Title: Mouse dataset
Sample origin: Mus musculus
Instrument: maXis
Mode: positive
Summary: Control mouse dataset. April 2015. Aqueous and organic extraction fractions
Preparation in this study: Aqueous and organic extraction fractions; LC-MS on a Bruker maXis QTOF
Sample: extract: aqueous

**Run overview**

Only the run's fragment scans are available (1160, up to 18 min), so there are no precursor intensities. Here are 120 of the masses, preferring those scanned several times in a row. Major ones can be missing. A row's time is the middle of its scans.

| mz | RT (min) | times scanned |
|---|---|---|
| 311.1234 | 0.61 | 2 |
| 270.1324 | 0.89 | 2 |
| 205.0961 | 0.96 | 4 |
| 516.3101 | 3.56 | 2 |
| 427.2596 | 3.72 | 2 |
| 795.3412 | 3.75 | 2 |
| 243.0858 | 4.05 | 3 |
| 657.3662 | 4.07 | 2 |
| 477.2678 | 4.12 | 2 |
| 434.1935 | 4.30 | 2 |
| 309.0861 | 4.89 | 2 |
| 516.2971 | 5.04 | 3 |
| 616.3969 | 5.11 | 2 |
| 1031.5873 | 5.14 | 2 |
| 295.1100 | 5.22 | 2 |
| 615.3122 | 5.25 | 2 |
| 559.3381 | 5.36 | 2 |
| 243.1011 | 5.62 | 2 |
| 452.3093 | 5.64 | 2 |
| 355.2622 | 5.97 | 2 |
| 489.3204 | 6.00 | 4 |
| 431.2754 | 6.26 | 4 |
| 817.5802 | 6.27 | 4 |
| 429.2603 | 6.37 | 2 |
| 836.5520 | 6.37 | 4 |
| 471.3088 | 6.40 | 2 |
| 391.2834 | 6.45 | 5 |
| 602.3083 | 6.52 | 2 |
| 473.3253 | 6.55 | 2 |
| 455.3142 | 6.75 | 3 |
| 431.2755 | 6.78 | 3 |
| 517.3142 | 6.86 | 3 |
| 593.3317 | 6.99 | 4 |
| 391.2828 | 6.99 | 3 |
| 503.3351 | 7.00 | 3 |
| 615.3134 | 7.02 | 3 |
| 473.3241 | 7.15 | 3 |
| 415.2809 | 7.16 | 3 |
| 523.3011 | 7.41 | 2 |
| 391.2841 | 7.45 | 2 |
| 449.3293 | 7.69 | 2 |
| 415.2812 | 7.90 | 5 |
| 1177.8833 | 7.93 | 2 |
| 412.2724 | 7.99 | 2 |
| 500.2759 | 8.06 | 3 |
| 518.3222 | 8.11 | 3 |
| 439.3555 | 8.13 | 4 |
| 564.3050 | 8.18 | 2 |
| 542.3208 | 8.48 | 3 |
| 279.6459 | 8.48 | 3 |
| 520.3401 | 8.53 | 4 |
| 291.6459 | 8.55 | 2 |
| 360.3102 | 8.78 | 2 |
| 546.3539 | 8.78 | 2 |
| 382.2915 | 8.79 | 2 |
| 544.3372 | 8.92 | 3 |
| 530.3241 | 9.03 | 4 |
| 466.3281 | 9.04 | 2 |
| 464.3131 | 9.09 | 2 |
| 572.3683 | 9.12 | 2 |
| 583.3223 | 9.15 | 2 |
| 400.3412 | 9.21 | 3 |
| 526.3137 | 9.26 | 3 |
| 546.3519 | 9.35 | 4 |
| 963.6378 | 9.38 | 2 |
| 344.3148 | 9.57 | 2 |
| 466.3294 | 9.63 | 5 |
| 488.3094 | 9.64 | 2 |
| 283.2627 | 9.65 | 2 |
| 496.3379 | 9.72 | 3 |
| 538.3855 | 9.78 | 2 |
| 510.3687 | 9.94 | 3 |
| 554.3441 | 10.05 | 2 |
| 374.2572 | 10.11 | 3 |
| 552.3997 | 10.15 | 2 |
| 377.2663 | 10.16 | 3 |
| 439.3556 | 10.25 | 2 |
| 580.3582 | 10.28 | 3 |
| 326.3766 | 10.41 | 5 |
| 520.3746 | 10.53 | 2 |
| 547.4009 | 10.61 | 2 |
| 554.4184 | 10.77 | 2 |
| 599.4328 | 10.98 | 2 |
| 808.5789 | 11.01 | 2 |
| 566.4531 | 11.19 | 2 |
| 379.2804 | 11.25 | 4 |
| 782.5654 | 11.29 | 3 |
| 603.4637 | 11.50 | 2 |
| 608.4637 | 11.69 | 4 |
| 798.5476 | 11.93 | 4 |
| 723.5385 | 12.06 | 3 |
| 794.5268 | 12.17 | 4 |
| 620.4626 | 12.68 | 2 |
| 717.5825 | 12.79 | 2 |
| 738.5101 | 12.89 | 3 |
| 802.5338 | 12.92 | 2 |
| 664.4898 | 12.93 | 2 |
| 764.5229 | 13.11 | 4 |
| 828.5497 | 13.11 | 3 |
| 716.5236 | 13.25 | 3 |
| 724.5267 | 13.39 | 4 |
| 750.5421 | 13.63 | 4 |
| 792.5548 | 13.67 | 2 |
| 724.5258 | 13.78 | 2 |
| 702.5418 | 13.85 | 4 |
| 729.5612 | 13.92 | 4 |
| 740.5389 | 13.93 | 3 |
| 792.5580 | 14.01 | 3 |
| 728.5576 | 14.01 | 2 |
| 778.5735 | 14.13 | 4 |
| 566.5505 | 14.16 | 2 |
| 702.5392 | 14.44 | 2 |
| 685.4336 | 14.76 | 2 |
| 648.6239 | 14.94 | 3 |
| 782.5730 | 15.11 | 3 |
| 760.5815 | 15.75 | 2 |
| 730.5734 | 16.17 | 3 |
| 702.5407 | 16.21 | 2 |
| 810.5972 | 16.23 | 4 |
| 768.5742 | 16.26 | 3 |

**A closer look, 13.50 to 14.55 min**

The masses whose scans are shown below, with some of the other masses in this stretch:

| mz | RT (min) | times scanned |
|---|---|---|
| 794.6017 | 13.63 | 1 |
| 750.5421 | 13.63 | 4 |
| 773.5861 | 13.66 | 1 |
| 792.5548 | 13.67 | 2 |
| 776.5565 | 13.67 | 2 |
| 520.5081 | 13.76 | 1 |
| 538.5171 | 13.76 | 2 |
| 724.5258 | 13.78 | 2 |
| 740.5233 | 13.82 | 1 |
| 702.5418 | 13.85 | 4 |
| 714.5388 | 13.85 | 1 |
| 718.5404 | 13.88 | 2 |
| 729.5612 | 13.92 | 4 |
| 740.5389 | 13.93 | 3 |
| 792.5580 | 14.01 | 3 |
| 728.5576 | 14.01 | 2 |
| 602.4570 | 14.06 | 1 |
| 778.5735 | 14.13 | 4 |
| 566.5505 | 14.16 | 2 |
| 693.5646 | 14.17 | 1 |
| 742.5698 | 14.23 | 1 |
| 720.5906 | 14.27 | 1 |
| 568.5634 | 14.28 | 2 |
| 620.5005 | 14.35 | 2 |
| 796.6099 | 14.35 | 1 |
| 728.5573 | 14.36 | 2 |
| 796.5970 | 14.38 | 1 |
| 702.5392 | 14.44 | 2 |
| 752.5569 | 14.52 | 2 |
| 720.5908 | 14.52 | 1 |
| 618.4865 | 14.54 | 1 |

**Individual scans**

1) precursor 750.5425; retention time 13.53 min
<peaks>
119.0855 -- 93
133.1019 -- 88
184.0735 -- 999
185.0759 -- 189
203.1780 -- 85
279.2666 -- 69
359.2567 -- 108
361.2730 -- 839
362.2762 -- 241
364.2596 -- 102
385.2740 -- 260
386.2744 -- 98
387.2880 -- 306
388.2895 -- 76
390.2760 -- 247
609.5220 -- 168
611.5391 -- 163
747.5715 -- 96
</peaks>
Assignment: Composition C43H77NO7P+; not identified further. Likely class: Glycerophospholipids.
Fragment ions:
m/z 611.5391 C41H71O3+
m/z 609.5220 C41H69O3+
m/z 387.2880 C25H39O3+
m/z 385.2740 C25H37O3+
m/z 364.2596 C18H39NO4P+
m/z 361.2730 C23H37O3+
m/z 359.2567 C23H35O3+
m/z 279.2666 C19H35O+
m/z 203.1780 C15H23+
m/z 119.0855 C9H11+

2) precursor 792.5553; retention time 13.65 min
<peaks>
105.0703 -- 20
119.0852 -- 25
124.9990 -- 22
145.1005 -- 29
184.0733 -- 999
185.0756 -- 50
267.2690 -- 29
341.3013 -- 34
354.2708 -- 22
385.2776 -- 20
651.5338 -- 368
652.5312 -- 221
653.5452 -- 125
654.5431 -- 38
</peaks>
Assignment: Composition C45H79NO8P+; not identified further. Likely class: Glycerophospholipids.
Fragment ions:
m/z 653.5452 C43H73O4+
m/z 652.5312 C42H70NO4+
m/z 651.5338 C43H71O4+

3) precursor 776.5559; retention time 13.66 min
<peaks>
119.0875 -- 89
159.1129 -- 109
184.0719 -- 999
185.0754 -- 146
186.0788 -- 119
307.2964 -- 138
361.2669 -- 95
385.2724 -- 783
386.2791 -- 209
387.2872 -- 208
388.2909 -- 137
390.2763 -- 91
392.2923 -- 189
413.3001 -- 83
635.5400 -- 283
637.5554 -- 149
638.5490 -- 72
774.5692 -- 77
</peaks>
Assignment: Composition C45H79NO7P+; not identified further. Likely class: Glycerophospholipids.
Fragment ions:
m/z 637.5554 C43H73O3+
m/z 635.5400 C43H71O3+
m/z 413.3001 C20H46O6P+
m/z 387.2872 C25H39O3+
m/z 386.2791 C21H41NO3P+

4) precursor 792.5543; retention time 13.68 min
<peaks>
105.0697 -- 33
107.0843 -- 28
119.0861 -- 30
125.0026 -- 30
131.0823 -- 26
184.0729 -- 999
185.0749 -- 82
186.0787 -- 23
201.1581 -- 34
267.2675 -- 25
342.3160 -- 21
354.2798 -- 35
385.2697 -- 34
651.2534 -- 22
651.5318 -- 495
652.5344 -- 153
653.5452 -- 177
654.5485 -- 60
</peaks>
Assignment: Composition C45H79NO8P+; not identified further. Likely class: Glycerophospholipids.
Fragment ions:
m/z 653.5452 C43H73O4+

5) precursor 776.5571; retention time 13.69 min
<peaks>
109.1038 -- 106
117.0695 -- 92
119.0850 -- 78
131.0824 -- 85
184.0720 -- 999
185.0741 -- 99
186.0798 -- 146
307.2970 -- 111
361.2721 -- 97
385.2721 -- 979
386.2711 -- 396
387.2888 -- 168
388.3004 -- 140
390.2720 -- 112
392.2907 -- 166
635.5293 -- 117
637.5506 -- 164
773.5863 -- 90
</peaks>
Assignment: Composition C45H79NO7P+; not identified further. Likely class: Glycerophospholipids.
Fragment ions:
m/z 637.5506 C43H73O3+
m/z 392.2907 C20H43NO4P+
m/z 388.3004 C28H38N+
m/z 387.2888 C25H39O3+
m/z 361.2721 C23H37O3+
m/z 307.2970 C21H39O+
m/z 119.0850 C9H11+
m/z 117.0695 C9H9+

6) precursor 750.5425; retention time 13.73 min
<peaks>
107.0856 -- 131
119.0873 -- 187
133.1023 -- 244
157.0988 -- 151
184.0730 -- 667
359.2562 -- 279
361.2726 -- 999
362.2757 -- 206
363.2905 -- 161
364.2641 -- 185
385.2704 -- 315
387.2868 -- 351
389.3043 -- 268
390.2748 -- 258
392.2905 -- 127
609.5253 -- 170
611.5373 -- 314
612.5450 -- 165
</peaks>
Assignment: Composition C43H77NO7P+; not identified further. Likely class: Glycerophospholipids.
Fragment ions:
m/z 611.5373 C41H71O3+
m/z 609.5253 C41H69O3+
m/z 392.2905 C20H43NO4P+
m/z 390.2748 C20H41NO4P+
m/z 389.3043 C25H41O3+
m/z 387.2868 C25H39O3+
m/z 364.2641 C25H34NO+
m/z 361.2726 C23H37O3+
m/z 359.2562 C23H35O3+
m/z 107.0856 C8H11+

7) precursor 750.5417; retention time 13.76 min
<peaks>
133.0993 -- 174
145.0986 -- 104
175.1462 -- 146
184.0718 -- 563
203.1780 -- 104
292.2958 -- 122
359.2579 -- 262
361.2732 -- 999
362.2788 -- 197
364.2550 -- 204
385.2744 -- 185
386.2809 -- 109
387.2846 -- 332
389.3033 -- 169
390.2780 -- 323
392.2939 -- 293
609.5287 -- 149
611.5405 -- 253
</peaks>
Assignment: Composition C43H77NO7P+; not identified further. Likely class: Glycerophospholipids.
Fragment ions:
m/z 611.5405 C41H71O3+
m/z 389.3033 C25H41O3+
m/z 385.2744 C25H37O3+
m/z 361.2732 C23H37O3+
m/z 359.2579 C23H35O3+
m/z 203.1780 C15H23+

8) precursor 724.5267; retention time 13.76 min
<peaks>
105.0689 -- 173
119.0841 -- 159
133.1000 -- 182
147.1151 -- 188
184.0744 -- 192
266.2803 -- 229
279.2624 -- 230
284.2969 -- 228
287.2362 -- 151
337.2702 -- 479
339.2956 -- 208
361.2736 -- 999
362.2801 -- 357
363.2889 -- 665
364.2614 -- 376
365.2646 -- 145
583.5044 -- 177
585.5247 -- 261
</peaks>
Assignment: Composition C41H75NO7P+; not identified further. Likely class: Glycerophospholipids.
Fragment ions:
m/z 585.5247 C39H69O3+
m/z 583.5044 C39H67O3+
m/z 363.2889 C23H39O3+
m/z 362.2801 C19H41NO3P+
m/z 361.2736 C23H37O3+
m/z 287.2362 C20H31O+
m/z 133.1000 C10H13+
m/z 105.0689 C8H9+

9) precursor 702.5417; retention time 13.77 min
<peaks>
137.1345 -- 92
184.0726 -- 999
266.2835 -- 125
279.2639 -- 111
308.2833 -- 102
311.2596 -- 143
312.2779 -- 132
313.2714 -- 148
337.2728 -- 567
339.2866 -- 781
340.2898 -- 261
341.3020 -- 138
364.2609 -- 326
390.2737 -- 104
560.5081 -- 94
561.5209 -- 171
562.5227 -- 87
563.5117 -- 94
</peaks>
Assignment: Composition C39H77NO7P+; not identified further. Likely class: Glycerophospholipids.
Fragment ions:
m/z 563.5117 C33H72O4P+
m/z 561.5209 C37H69O3+
m/z 390.2737 C20H41NO4P+
m/z 341.3020 C21H41O3+
m/z 339.2866 C21H39O3+
m/z 337.2728 C21H37O3+
m/z 313.2714 C19H37O3+
m/z 311.2596 C22H33N+•
m/z 266.2835 C18H36N+

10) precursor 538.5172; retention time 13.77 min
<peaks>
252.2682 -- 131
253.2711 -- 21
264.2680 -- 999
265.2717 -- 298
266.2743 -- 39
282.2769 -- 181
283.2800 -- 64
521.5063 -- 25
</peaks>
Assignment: Fragments are those of a ceramide. Mass fits Cer 18:1;O2/16:0, C34H67NO3, as [M+H]+. Double-bond positions are not determined.
Fragment ions:
m/z 282.2769 C18H36NO+
m/z 264.2680 C18H34N+
m/z 252.2682 C17H34N+

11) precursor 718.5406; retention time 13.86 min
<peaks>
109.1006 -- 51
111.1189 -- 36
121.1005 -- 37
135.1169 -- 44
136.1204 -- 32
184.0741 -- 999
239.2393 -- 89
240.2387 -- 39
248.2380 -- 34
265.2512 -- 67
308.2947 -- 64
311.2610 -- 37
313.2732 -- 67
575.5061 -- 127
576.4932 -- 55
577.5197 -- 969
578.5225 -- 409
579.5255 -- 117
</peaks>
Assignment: Composition C39H77NO8P+; not identified further. Likely class: Glycerophospholipids.
Fragment ions:
m/z 577.5197 C37H69O4+
m/z 313.2732 C19H37O3+
m/z 308.2947 C20H38NO+
m/z 265.2512 C18H33O+
m/z 135.1169 C10H15+
m/z 109.1006 C8H13+

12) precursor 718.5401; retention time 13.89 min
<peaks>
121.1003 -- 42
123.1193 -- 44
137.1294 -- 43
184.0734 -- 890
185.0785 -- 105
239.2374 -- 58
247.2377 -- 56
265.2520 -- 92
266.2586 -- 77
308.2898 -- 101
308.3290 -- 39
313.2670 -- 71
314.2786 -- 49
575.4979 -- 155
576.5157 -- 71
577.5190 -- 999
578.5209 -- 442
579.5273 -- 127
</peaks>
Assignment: Composition C39H77NO8P+; not identified further. Likely class: Glycerophospholipids.
Fragment ions:
m/z 577.5190 C37H69O4+
m/z 265.2520 C18H33O+
m/z 239.2374 C16H31O+
m/z 121.1003 C9H13+

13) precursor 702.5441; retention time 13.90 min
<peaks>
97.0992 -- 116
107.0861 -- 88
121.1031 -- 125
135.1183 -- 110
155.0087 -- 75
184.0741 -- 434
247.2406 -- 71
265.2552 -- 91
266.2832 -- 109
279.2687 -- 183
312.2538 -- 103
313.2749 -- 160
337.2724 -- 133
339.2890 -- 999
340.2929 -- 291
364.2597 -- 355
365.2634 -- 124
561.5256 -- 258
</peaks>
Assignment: Composition C39H77NO7P+; not identified further. Likely class: Glycerophospholipids.
Fragment ions:
m/z 561.5256 C37H69O3+
m/z 364.2597 C18H39NO4P+
m/z 339.2890 C21H39O3+
m/z 337.2724 C21H37O3+
m/z 312.2538 C18H34NO3+
m/z 279.2687 C19H35O+
m/z 266.2832 C18H36N+
m/z 247.2406 C18H31+
m/z 107.0861 C8H11+

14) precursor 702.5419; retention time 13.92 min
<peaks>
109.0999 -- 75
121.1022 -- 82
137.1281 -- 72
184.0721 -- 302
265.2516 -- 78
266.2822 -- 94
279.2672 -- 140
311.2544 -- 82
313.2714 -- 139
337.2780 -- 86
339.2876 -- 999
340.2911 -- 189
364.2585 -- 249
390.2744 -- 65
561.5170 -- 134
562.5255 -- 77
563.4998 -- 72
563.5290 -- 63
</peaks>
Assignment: Composition C39H77NO7P+; not identified further. Likely class: Glycerophospholipids.
Fragment ions:
m/z 563.4998 C36H67O4+
m/z 390.2744 C20H41NO4P+
m/z 364.2585 C18H39NO4P+
m/z 339.2876 C21H39O3+
m/z 313.2714 C19H37O3+
m/z 279.2672 C19H35O+
m/z 266.2822 C18H36N+
m/z 265.2516 C18H33O+
m/z 109.0999 C8H13+

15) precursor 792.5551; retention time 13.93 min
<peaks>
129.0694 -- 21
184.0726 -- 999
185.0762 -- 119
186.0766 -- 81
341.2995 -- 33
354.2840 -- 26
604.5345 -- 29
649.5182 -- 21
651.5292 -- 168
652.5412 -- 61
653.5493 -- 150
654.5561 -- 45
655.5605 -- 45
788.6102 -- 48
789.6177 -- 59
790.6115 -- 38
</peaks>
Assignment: Composition C45H79NO8P+; not identified further. Likely class: Glycerophospholipids.
Fragment ions:
m/z 655.5605 C43H75O4+
m/z 653.5493 C43H73O4+
m/z 652.5412 C39H75NO4P+

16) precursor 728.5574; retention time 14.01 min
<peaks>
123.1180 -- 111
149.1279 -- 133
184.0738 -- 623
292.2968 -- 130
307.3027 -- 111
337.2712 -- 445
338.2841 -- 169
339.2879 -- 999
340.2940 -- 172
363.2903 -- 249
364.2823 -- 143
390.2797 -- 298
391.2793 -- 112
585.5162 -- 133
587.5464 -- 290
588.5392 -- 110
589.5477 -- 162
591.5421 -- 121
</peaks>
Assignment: Composition C41H79NO7P+; not identified further. Likely class: Glycerophospholipids.
Fragment ions:
m/z 390.2797 C27H36NO+
m/z 364.2823 C22H38NO3+
m/z 363.2903 C23H39O3+
m/z 339.2879 C21H39O3+
m/z 338.2841 C24H36N+
m/z 337.2712 C21H37O3+

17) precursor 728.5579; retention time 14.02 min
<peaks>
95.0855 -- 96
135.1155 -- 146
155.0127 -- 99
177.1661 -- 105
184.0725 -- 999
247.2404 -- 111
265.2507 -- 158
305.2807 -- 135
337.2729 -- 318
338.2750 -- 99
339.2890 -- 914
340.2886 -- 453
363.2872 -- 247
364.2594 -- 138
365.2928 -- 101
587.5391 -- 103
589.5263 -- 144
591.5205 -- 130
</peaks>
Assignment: Composition C41H79NO7P+; not identified further. Likely class: Glycerophospholipids.
Fragment ions:
m/z 587.5391 C39H71O3+
m/z 365.2928 C22H39NO3+•
m/z 364.2594 C18H39NO4P+
m/z 363.2872 C23H39O3+
m/z 339.2890 C21H39O3+
m/z 337.2729 C21H37O3+
m/z 265.2507 C18H33O+
m/z 247.2404 C18H31+
m/z 135.1155 C10H15+
m/z 95.0855 C7H11+

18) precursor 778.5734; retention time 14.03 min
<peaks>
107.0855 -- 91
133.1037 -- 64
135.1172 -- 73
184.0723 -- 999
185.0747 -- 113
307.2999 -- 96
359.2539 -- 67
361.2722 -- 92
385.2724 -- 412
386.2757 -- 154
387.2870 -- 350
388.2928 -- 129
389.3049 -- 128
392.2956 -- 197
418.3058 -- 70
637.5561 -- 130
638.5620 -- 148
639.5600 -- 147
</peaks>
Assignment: Composition C45H81NO7P+; not identified further. Likely class: Glycerophospholipids.
Fragment ions:
m/z 638.5620 C39H77NO3P+
m/z 637.5561 C43H73O3+
m/z 418.3058 C22H45NO4P+
m/z 392.2956 C27H38NO+
m/z 389.3049 C25H41O3+
m/z 387.2870 C25H39O3+
m/z 361.2722 C23H37O3+
m/z 307.2999 C21H39O+
m/z 135.1172 C10H15+
m/z 107.0855 C8H11+

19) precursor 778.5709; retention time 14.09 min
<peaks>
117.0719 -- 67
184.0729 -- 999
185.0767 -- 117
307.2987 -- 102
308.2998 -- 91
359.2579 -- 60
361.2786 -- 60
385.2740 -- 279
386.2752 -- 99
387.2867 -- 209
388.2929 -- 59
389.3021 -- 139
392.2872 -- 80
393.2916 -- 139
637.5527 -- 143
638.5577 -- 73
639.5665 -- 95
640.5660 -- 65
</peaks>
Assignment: Composition C45H81NO7P+; not identified further.
Fragment ions:
m/z 640.5660 C42H74NO3+
m/z 639.5665 C43H75O3+
m/z 637.5527 C43H73O3+
m/z 389.3021 C25H41O3+
m/z 387.2867 C25H39O3+
m/z 385.2740 C25H37O3+
m/z 359.2579 C23H35O3+
m/z 307.2987 C21H39O+

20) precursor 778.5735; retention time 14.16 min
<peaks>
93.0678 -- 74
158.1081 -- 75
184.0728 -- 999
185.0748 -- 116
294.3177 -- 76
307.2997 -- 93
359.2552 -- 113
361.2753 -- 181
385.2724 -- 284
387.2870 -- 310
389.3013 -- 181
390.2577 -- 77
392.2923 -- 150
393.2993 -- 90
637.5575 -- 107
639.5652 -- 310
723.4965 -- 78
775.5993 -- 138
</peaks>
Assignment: Composition C45H81NO7P+; not identified further. Likely class: Glycerophospholipids.
Fragment ions:
m/z 637.5575 C43H73O3+
m/z 393.2993 C24H41O4+
m/z 387.2870 C25H39O3+
m/z 359.2552 C23H35O3+
m/z 307.2997 C21H39O+

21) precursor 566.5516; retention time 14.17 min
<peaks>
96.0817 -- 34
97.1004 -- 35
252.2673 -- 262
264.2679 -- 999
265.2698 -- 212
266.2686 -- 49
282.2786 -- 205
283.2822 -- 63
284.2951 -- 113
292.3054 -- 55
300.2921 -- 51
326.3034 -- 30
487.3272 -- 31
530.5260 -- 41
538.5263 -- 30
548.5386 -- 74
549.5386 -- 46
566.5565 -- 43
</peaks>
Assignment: Cer 18:1;O2/18:0, C36H71NO3, [M+H]+; ceramide by its class-specific fragments.
Fragment ions:
m/z 548.5386 C36H70NO2+ loss of H2O
m/z 530.5260 C36H68NO+ loss of 2 H2O
m/z 284.2951 C18H38NO+
m/z 282.2786 C18H36NO+
m/z 264.2679 C18H34N+
m/z 252.2673 C17H34N+

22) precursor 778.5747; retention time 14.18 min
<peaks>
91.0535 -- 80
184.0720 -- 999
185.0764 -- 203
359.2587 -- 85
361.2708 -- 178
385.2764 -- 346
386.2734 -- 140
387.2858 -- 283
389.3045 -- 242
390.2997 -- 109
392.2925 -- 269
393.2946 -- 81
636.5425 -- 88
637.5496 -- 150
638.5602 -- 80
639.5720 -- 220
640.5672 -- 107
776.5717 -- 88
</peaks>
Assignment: Composition C45H81NO7P+; not identified further. Likely class: Glycerophospholipids.
Fragment ions:
m/z 640.5672 C42H74NO3+
m/z 639.5720 C43H75O3+
m/z 638.5602 C39H77NO3P+
m/z 390.2997 C24H40NO3+
m/z 389.3045 C25H41O3+
m/z 385.2764 C28H35N+•
m/z 361.2708 C23H37O3+
m/z 359.2587 C23H35O3+
m/z 91.0535 C7H7+

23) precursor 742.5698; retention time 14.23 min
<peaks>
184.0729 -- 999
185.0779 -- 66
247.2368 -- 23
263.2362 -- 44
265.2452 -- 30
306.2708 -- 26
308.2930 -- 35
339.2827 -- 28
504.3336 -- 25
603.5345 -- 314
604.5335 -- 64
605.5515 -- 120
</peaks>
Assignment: Lipid: PC O-34:3 (C42H80NO7P, [M+H]+).
Fragment ions:
m/z 605.5515 C39H73O4+
m/z 603.5345 C39H71O4+
m/z 263.2362 C18H31O+

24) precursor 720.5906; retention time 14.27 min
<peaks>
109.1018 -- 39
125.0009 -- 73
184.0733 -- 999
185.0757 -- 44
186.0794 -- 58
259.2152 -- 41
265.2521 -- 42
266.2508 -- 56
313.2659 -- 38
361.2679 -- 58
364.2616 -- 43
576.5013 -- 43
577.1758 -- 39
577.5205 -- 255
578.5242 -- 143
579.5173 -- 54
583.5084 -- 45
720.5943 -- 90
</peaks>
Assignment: ether phosphatidylcholine; PC O-32:0; C40H82NO7P; [M+H]+.
Fragment ions:
m/z 720.5943 C40H83NO7P+ (precursor)
m/z 583.5084 C39H67O3+
m/z 578.5242 C33H73NO4P+
m/z 577.5205 C37H69O4+
m/z 265.2521 C18H33O+

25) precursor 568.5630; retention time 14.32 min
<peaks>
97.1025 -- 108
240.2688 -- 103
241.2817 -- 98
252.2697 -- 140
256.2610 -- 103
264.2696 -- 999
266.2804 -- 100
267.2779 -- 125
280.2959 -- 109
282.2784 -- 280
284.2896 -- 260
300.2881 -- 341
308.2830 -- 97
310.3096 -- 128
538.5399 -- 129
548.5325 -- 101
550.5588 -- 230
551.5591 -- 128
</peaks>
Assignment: Composition C36H74NO3+; not identified further. Likely class: Sphingolipids.
Fragment ions:
m/z 310.3096 C20H40NO+
m/z 300.2881 C18H38NO2+
m/z 282.2784 C18H36NO+
m/z 264.2696 C18H34N+
m/z 240.2688 C16H34N+

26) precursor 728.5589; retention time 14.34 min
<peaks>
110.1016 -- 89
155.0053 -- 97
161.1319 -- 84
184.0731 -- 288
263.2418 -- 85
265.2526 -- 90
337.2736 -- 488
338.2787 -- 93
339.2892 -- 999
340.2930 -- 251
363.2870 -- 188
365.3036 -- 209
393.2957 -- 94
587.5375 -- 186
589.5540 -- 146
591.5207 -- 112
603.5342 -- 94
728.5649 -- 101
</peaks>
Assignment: Composition C41H79NO7P+; not identified further. Likely class: Glycerophospholipids.
Fragment ions:
m/z 728.5649 C41H79NO7P+ (precursor)
m/z 603.5342 C39H71O4+
m/z 589.5540 C39H73O3+
m/z 587.5375 C39H71O3+
m/z 365.3036 C23H41O3+
m/z 363.2870 C23H39O3+
m/z 339.2892 C21H39O3+
m/z 337.2736 C21H37O3+
m/z 265.2526 C18H33O+
m/z 161.1319 C12H17+

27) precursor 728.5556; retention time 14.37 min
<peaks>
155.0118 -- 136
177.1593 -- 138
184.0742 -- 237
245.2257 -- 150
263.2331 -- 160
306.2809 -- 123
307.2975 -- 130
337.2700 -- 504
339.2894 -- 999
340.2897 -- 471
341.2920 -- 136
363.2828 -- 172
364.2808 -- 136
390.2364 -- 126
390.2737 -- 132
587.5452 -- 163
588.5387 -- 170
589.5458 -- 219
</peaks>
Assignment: Composition C41H79NO7P+; not identified further.
Fragment ions:
m/z 390.2737 C20H41NO4P+
m/z 339.2894 C21H39O3+
m/z 307.2975 C21H39O+
m/z 245.2257 C18H29+

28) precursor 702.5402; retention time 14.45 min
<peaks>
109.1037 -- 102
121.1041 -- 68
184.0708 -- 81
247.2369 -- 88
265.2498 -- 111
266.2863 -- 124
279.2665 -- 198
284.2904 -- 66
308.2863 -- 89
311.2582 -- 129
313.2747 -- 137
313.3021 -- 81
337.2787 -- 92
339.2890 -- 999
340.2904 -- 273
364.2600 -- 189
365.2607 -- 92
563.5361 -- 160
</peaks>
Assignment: Composition C39H77NO7P+; not identified further. Likely class: Glycerophospholipids.
Fragment ions:
m/z 563.5361 C37H71O3+
m/z 364.2600 C18H39NO4P+
m/z 339.2890 C21H39O3+
m/z 313.2747 C19H37O3+
m/z 311.2582 C19H35O3+
m/z 279.2665 C19H35O+

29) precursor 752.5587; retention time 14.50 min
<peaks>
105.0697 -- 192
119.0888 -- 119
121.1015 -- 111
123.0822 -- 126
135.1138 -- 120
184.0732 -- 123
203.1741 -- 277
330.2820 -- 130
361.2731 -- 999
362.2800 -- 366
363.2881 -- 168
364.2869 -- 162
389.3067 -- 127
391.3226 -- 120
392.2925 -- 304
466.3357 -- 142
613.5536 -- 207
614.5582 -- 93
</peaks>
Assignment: Composition C43H79NO7P+; not identified further. Likely class: Glycerophospholipids.
Fragment ions:
m/z 613.5536 C41H73O3+
m/z 363.2881 C23H39O3+
m/z 362.2800 C19H41NO3P+
m/z 361.2731 C23H37O3+
m/z 121.1015 C9H13+
m/z 105.0697 C8H9+

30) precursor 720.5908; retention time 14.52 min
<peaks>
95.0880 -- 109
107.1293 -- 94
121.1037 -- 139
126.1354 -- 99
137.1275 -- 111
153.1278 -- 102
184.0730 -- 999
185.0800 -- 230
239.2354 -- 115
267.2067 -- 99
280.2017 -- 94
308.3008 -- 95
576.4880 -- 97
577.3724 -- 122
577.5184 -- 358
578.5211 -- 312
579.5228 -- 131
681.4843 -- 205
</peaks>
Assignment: Lipid: PC O-32:0 (C40H82NO7P, [M+H]+).
Fragment ions:
m/z 577.5184 C37H69O4+
m/z 280.2017 C13H31NO3P+
m/z 267.2067 C13H32O3P+
m/z 239.2354 C16H31O+
m/z 185.0800 C9H13O4+
m/z 153.1278 C10H17O+

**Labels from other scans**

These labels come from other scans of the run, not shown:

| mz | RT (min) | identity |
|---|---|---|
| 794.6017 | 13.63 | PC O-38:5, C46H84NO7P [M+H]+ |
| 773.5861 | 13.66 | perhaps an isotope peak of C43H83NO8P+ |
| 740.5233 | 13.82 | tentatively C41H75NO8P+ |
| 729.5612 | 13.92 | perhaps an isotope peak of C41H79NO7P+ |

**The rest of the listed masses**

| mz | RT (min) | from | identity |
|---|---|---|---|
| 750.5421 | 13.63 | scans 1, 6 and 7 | C43H77NO7P+ |
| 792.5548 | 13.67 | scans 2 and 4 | C45H79NO8P+ |
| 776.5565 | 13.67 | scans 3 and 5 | C45H79NO7P+ |
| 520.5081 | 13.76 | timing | probably [M+H-H2O]+ of the molecule that gives 538.5171 (Cer 18:1;O2/16:0) |
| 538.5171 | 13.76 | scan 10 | Cer 18:1;O2/16:0, C34H67NO3 [M+H]+ |
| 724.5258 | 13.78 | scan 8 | C41H75NO7P+ |
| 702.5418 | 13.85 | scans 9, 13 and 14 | C39H77NO7P+ |
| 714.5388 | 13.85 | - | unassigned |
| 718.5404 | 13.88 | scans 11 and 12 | C39H77NO8P+ |
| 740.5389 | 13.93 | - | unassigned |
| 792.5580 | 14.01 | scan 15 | C45H79NO8P+ |
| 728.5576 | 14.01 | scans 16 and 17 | C41H79NO7P+ |
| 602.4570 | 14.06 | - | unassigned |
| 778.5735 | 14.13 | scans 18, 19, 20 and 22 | C45H81NO7P+ |
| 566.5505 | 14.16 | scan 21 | Cer 18:1;O2/18:0, C36H71NO3 [M+H]+ |
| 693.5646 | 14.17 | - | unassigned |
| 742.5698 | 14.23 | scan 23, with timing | PC O-34:3, C42H80NO7P [M+H]+, though it may just be [M+Na]+ of the molecule that gives 720.5906 (PC O-32:0) |
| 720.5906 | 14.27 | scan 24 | PC O-32:0, C40H82NO7P [M+H]+ |
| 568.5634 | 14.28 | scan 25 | C36H74NO3+ |
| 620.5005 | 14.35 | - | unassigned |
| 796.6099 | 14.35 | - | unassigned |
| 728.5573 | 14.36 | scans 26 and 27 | C41H79NO7P+ |
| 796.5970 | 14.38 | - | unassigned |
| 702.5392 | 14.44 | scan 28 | C39H77NO7P+ |
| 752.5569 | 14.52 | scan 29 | C43H79NO7P+ |
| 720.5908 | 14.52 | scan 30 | PC O-32:0, C40H82NO7P [M+H]+ |
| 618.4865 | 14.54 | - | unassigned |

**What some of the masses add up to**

- At 13.76 min, 2 masses probably come from one molecule, Cer 18:1;O2/16:0 (C34H67NO3): 538.5171 [M+H]+ and 520.5081 [M+H-H2O]+.